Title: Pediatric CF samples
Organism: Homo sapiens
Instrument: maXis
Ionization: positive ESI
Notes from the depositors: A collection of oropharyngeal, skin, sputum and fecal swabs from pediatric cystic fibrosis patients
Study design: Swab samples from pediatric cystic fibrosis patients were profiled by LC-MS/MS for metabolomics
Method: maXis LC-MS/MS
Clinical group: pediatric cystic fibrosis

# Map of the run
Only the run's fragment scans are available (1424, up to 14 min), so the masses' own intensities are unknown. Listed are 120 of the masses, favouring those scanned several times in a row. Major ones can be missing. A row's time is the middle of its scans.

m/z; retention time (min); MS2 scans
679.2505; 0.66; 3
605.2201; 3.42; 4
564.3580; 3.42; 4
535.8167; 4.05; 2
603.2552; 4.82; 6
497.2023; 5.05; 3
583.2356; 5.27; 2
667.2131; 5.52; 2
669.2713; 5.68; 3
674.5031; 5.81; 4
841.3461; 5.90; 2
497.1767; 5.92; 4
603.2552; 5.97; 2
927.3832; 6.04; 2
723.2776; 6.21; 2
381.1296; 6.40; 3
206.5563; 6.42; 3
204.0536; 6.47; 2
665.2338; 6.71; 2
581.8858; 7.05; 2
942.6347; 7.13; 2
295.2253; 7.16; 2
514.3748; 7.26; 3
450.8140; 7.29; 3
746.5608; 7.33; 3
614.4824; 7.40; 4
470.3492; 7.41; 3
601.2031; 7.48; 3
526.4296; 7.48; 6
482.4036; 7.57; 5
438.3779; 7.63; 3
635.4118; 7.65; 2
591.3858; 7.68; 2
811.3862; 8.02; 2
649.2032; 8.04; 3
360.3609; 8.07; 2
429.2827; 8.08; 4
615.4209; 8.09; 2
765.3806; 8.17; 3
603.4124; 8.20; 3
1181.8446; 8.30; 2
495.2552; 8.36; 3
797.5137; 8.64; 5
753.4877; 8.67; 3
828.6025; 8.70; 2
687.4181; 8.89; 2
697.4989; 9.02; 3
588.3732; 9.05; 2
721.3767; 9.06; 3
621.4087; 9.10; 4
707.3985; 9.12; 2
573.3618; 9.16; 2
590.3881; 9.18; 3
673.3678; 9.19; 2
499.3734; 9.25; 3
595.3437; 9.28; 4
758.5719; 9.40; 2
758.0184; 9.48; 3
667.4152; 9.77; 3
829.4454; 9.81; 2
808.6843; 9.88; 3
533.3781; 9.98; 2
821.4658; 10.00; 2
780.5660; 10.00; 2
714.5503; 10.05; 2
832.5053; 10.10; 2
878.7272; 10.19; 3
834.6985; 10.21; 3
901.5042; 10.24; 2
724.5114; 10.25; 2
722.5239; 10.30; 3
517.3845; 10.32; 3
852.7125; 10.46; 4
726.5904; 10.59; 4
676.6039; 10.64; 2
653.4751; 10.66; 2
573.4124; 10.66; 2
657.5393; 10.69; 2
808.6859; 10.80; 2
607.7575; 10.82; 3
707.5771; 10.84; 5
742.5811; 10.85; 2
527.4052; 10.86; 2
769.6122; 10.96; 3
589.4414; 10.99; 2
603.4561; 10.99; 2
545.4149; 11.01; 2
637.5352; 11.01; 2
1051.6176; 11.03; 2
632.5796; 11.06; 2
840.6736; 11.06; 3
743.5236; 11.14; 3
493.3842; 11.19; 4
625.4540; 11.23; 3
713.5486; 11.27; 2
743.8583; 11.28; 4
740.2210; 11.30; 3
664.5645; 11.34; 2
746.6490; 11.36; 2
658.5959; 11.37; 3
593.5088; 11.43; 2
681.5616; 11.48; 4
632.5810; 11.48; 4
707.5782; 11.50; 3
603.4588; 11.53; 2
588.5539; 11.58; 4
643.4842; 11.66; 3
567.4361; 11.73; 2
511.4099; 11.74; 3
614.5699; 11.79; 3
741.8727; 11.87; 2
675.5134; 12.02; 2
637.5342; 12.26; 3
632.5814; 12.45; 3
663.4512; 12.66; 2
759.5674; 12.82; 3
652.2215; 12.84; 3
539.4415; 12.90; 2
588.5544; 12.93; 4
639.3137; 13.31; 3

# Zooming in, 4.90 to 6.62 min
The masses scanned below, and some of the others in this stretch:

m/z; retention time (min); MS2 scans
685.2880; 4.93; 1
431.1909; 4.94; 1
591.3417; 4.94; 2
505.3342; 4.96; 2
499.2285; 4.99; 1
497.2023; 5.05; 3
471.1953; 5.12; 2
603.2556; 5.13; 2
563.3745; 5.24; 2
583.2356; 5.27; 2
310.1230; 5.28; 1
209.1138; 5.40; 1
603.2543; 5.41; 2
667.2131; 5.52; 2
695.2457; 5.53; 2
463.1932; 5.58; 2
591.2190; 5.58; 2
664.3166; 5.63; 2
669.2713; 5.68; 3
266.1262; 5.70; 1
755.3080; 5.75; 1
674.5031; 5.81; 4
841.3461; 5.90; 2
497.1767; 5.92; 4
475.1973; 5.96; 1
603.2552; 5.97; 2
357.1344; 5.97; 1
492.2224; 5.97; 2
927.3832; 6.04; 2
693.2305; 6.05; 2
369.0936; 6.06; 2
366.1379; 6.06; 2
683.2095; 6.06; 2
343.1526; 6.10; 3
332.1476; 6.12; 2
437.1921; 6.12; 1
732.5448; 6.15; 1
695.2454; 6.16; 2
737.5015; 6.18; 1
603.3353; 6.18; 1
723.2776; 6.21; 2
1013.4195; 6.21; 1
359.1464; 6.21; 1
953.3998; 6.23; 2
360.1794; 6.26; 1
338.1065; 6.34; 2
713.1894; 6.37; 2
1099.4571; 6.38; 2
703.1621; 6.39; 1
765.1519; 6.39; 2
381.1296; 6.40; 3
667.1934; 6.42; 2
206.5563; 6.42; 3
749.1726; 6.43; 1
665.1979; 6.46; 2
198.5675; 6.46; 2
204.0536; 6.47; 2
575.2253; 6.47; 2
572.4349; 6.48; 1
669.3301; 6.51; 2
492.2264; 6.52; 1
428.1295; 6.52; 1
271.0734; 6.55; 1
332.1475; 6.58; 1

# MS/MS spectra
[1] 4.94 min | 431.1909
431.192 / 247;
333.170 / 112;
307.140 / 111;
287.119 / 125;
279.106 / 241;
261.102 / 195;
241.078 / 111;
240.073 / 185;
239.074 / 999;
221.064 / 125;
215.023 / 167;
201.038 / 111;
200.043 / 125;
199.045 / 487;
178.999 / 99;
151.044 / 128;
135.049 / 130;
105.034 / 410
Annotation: No confident formula. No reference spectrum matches.

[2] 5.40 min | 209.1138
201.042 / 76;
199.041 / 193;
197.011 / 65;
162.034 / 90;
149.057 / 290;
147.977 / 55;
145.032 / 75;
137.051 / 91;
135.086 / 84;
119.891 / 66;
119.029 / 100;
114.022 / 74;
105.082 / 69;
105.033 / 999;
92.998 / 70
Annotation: Ion C10H18NaO3+, likely [M+Na]+ of C10H18O3; structure open.

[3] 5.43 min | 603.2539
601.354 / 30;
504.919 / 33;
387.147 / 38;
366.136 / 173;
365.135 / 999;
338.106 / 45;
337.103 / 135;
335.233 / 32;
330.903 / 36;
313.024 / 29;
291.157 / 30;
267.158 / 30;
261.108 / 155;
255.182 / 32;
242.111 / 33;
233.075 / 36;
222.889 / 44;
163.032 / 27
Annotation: Best ion formula, uncertain: C33H40NaO9+.

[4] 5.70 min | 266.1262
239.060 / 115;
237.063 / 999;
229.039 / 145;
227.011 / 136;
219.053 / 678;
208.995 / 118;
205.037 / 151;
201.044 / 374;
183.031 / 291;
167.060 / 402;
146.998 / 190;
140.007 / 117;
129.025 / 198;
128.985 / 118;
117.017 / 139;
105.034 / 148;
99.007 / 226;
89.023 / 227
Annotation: Low-mass fragments fit 89.023 C3H5O3+. No confident formula. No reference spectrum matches.

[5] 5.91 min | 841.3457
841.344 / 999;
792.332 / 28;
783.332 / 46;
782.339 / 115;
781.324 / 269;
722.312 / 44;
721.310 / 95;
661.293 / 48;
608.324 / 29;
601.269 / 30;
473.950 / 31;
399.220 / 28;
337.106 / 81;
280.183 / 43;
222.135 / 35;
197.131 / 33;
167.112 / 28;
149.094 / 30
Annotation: Precursor loses C2H4O2 to 781.324. Best ion formula, uncertain: C38H58NaO19+. A better scan would help confirm this.

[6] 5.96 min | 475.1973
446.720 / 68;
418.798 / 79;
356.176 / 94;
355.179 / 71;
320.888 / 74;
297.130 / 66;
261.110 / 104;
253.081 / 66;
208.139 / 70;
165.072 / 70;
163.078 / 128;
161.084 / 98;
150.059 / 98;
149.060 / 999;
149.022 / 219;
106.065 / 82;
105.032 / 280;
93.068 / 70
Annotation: Best ion formula, uncertain: C26H27N4O5+.

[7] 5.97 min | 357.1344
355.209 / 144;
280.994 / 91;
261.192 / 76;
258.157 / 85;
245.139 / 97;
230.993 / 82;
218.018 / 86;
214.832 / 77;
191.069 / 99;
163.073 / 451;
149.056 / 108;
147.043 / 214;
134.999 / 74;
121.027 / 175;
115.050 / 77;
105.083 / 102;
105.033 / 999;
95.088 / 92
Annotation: The ion is C20H21O6+. A better scan would help confirm this.

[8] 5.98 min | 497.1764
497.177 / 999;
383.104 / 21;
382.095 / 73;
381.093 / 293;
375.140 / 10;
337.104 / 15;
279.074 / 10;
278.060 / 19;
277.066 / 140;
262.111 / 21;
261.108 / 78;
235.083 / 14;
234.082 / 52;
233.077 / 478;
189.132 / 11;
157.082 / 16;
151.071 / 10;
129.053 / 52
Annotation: Ion C25H30NaO9+, likely [M+Na]+ of C25H30O9; structure open. Likely class: Benzene and substituted derivatives.

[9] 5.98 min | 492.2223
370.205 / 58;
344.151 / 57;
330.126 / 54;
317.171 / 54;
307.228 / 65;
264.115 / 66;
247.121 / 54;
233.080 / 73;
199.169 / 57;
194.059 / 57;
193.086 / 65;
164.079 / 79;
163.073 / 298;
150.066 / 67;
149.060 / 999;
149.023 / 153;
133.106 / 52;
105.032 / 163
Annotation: Comes out with scan 8, and the two masses fit one molecule, C25H30O9, as [M+Na]+ there and [M+NH4]+ here. The ion is then C25H34NO9+.

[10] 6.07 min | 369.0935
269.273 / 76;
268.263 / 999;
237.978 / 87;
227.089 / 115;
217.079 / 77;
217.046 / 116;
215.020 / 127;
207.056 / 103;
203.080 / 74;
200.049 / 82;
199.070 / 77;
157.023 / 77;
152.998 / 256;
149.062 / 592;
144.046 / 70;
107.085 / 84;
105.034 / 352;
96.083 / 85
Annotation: Best ion formula, uncertain: C18H18NaO7+. A better scan would help confirm this. Much of the strong signal is not assigned to this ion.

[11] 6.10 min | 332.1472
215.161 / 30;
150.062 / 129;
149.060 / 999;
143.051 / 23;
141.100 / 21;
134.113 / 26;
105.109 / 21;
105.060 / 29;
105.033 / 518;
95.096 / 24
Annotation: Likely Diethylene glycol dibenzoate, O=C(OCCOCCOC(=O)c1ccccc1)c1ccccc1 (C18H18O5, [M+NH4]+). Likely class: Benzene and substituted derivatives. A better scan would help confirm this.
Chance of each structure for C18H18O5 [M+NH4]+:
0.87 Diethylene glycol dibenzoate, O=C(OCCOCCOC(=O)c1ccccc1)c1ccccc1
0.13 something else

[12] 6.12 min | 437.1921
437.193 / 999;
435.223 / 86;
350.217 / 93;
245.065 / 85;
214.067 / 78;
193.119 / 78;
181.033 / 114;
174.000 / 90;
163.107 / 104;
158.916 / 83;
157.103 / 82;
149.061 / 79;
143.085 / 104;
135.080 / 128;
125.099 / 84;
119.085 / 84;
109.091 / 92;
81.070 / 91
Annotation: Best ion formula, uncertain: C24H30NaO6+. A better scan would help confirm this.

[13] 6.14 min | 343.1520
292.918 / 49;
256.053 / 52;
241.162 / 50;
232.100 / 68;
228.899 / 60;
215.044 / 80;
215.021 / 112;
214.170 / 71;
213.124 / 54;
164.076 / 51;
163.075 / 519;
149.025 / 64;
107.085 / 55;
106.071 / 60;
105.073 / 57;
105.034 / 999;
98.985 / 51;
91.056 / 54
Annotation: Likely Di(propylene glycol) dibenzoate, CC(COCC(C)OC(=O)c1ccccc1)OC(=O)c1ccccc1 or a close isomer (C20H22O5, [M+H]+). Likely class: Benzene and substituted derivatives.
Chance of each structure for C20H22O5 [M+H]+:
0.43 Di(propylene glycol) dibenzoate, CC(COCC(C)OC(=O)c1ccccc1)OC(=O)c1ccccc1
0.11 3-(2-benzoyloxypropoxy)propyl benzoate, CC(COCCCOC(=O)c1ccccc1)OC(=O)c1ccccc1
0.10 2-(2-benzoyloxypropoxy)propyl benzoate, CC(COC(=O)c1ccccc1)OCC(C)OC(=O)c1ccccc1
0.36 something else

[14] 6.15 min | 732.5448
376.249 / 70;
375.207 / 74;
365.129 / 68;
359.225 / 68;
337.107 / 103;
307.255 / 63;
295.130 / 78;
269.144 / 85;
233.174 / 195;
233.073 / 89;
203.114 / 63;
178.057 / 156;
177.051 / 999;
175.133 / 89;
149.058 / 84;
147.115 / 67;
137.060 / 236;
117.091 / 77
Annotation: Best ion formula, uncertain: C36H78NO13+. A better scan would help confirm this. Much of the strong signal is not assigned to this ion.

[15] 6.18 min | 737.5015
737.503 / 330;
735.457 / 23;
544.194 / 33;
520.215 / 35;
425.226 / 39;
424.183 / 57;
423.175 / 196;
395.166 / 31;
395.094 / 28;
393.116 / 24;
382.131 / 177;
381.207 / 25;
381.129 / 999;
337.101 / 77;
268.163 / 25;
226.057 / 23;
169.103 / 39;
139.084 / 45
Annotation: Best ion formula, uncertain: C36H74NaO13+. This ion alone may not settle the call.

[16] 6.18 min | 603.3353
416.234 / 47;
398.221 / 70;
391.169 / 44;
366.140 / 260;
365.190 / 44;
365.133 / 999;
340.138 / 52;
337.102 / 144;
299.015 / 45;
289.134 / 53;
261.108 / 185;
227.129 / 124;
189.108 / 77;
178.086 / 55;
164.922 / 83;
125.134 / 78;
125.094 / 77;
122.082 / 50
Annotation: The ion is C30H51O12+. A better scan would help confirm this. Much of the strong signal is not assigned to this ion.

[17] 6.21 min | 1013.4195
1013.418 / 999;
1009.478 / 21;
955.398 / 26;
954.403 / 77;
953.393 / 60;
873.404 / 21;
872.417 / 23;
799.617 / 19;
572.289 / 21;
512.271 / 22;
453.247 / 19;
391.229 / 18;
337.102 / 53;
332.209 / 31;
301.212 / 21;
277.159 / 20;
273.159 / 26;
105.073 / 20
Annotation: Best ion formula, uncertain: C46H70NaO23+. A better scan would help confirm this.

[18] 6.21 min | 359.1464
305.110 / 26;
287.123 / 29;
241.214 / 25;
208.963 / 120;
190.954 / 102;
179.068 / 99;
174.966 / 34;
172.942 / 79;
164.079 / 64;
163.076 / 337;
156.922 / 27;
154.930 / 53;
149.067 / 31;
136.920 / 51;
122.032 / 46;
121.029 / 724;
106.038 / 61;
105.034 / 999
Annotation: The ion is C20H23O6+. A better scan would help confirm this.

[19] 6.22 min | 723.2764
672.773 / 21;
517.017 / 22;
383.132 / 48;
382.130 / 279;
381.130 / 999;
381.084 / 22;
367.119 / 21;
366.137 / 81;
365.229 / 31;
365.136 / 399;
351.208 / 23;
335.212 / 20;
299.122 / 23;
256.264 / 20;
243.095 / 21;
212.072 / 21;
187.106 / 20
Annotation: Best ion formula, uncertain: C40H44NaO11+. A better scan would help confirm this.

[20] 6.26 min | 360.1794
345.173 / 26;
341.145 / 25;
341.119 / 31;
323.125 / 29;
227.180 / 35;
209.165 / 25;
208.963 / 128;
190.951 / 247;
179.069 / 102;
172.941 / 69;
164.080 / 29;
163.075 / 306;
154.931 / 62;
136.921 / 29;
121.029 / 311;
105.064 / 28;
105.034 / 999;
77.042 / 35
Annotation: Tentatively Di(propylene glycol) dibenzoate, CC(COCC(C)OC(=O)c1ccccc1)OC(=O)c1ccccc1 or a related isomer (C20H22O5, [M+NH4]+).
Chance of each structure for C20H22O5 [M+NH4]+:
0.18 Di(propylene glycol) dibenzoate, CC(COCC(C)OC(=O)c1ccccc1)OC(=O)c1ccccc1
0.16 2-(2-benzoyloxypropoxy)propyl benzoate, CC(COC(=O)c1ccccc1)OCC(C)OC(=O)c1ccccc1
0.04 3-(3-benzoyloxypropoxy)propyl benzoate, O=C(OCCCOCCCOC(=O)c1ccccc1)c1ccccc1
0.62 something else

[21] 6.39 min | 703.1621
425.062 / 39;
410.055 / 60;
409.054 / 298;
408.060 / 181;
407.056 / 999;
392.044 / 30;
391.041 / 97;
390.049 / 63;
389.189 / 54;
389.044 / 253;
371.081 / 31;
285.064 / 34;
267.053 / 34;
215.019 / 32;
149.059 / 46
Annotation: Tentative formulas, best first: C28H32FN2O18+, score 0.67; C28H35N2O17S+, score 0.33. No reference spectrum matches.

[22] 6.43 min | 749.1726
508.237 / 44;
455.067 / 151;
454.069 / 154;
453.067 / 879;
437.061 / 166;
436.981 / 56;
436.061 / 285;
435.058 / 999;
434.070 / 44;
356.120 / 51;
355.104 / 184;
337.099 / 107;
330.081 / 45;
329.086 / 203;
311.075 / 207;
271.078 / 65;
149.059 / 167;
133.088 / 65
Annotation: Tentative formulas, best first: C24H38N4O21P+, score 0.20. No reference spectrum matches.

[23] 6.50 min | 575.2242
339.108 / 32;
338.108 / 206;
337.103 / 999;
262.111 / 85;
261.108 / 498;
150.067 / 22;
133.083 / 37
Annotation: Best ion formula, uncertain: C31H36NaO9+.

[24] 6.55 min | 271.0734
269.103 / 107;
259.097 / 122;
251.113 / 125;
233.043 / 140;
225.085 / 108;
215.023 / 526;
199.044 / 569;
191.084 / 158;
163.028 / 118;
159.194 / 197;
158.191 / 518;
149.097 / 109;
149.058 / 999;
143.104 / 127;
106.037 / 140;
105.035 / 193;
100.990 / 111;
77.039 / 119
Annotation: Low-mass fragments fit 77.039 C6H5+. No confident formula. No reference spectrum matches.

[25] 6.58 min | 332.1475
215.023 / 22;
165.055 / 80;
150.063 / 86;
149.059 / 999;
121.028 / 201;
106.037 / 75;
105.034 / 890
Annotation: Likely Diethylene glycol dibenzoate, O=C(OCCOCCOC(=O)c1ccccc1)c1ccccc1 (C18H18O5, [M+NH4]+). A better scan would help confirm this.
Chance of each structure for C18H18O5 [M+NH4]+:
0.73 Diethylene glycol dibenzoate, O=C(OCCOCCOC(=O)c1ccccc1)c1ccccc1
0.27 something else

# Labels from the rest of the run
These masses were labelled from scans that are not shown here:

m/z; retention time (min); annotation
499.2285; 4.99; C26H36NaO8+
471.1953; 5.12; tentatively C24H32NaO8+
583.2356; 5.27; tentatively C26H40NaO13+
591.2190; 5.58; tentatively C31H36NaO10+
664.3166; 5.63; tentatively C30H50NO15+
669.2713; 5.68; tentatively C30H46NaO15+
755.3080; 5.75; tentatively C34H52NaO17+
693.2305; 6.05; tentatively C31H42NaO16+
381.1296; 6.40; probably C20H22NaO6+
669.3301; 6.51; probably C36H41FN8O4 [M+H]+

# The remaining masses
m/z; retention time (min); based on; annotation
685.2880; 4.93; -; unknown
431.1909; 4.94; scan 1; unknown
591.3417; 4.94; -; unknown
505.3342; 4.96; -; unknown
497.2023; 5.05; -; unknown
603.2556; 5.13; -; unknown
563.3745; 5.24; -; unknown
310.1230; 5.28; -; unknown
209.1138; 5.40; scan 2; probably C10H18O3 [M+Na]+
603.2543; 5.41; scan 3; tentatively C33H40NaO9+
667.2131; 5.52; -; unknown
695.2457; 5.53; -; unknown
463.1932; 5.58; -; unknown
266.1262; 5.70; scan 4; unknown
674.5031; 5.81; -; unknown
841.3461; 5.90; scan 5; tentatively C38H58NaO19+
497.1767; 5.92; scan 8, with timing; probably [M+Na]+ of the molecule that gives 492.2224 (C25H30O9)
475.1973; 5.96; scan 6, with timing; tentatively C26H27N4O5+, though it may just be [M+H]+ of the molecule that gives 492.2224 (C25H30O9)
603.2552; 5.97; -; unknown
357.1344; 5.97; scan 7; probably C20H21O6+
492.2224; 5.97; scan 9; probably C25H30O9 [M+NH4]+
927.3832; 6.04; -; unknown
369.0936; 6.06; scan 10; tentatively C18H18NaO7+ (the spectrum may be mixed)
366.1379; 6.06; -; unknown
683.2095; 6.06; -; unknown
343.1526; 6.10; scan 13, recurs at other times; likely Di(propylene glycol) dibenzoate or an isomer, C20H22O5 [M+H]+, usually a lab contaminant (perhaps background, or a peak's tail)
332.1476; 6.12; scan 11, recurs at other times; likely Diethylene glycol dibenzoate, C18H18O5 [M+NH4]+, usually a lab contaminant (perhaps background, or a peak's tail)
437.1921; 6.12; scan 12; tentatively C24H30NaO6+
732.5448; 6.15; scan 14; tentatively C36H78NO13+ (the spectrum may be mixed)
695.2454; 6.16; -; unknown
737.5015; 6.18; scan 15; tentatively C36H74NaO13+
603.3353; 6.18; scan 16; probably C30H51O12+ (the spectrum may be mixed)
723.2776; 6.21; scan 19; tentatively C40H44NaO11+
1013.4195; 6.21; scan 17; tentatively C46H70NaO23+
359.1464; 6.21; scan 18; probably C20H23O6+
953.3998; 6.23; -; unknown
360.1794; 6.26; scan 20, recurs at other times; tentatively Di(propylene glycol) dibenzoate or an isomer, C20H22O5 [M+NH4]+, usually a lab contaminant (perhaps background, or a peak's tail)
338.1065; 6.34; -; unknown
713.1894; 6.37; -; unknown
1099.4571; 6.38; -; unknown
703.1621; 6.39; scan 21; unknown
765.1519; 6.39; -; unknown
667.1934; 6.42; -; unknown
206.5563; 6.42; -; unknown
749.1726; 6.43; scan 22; unknown
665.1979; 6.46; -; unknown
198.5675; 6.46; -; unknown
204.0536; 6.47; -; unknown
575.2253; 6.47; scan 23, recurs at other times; tentatively C31H36NaO9+ (perhaps background, or a peak's tail)
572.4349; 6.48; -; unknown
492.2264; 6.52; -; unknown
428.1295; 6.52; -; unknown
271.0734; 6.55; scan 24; unknown
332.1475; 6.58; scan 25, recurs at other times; likely Diethylene glycol dibenzoate, C18H18O5 [M+NH4]+, usually a lab contaminant (perhaps background, or a peak's tail)

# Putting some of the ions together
- At 5.97 min, 2 masses probably come from one molecule, C25H30O9: 492.2224 [M+NH4]+ and 497.1767 [M+Na]+.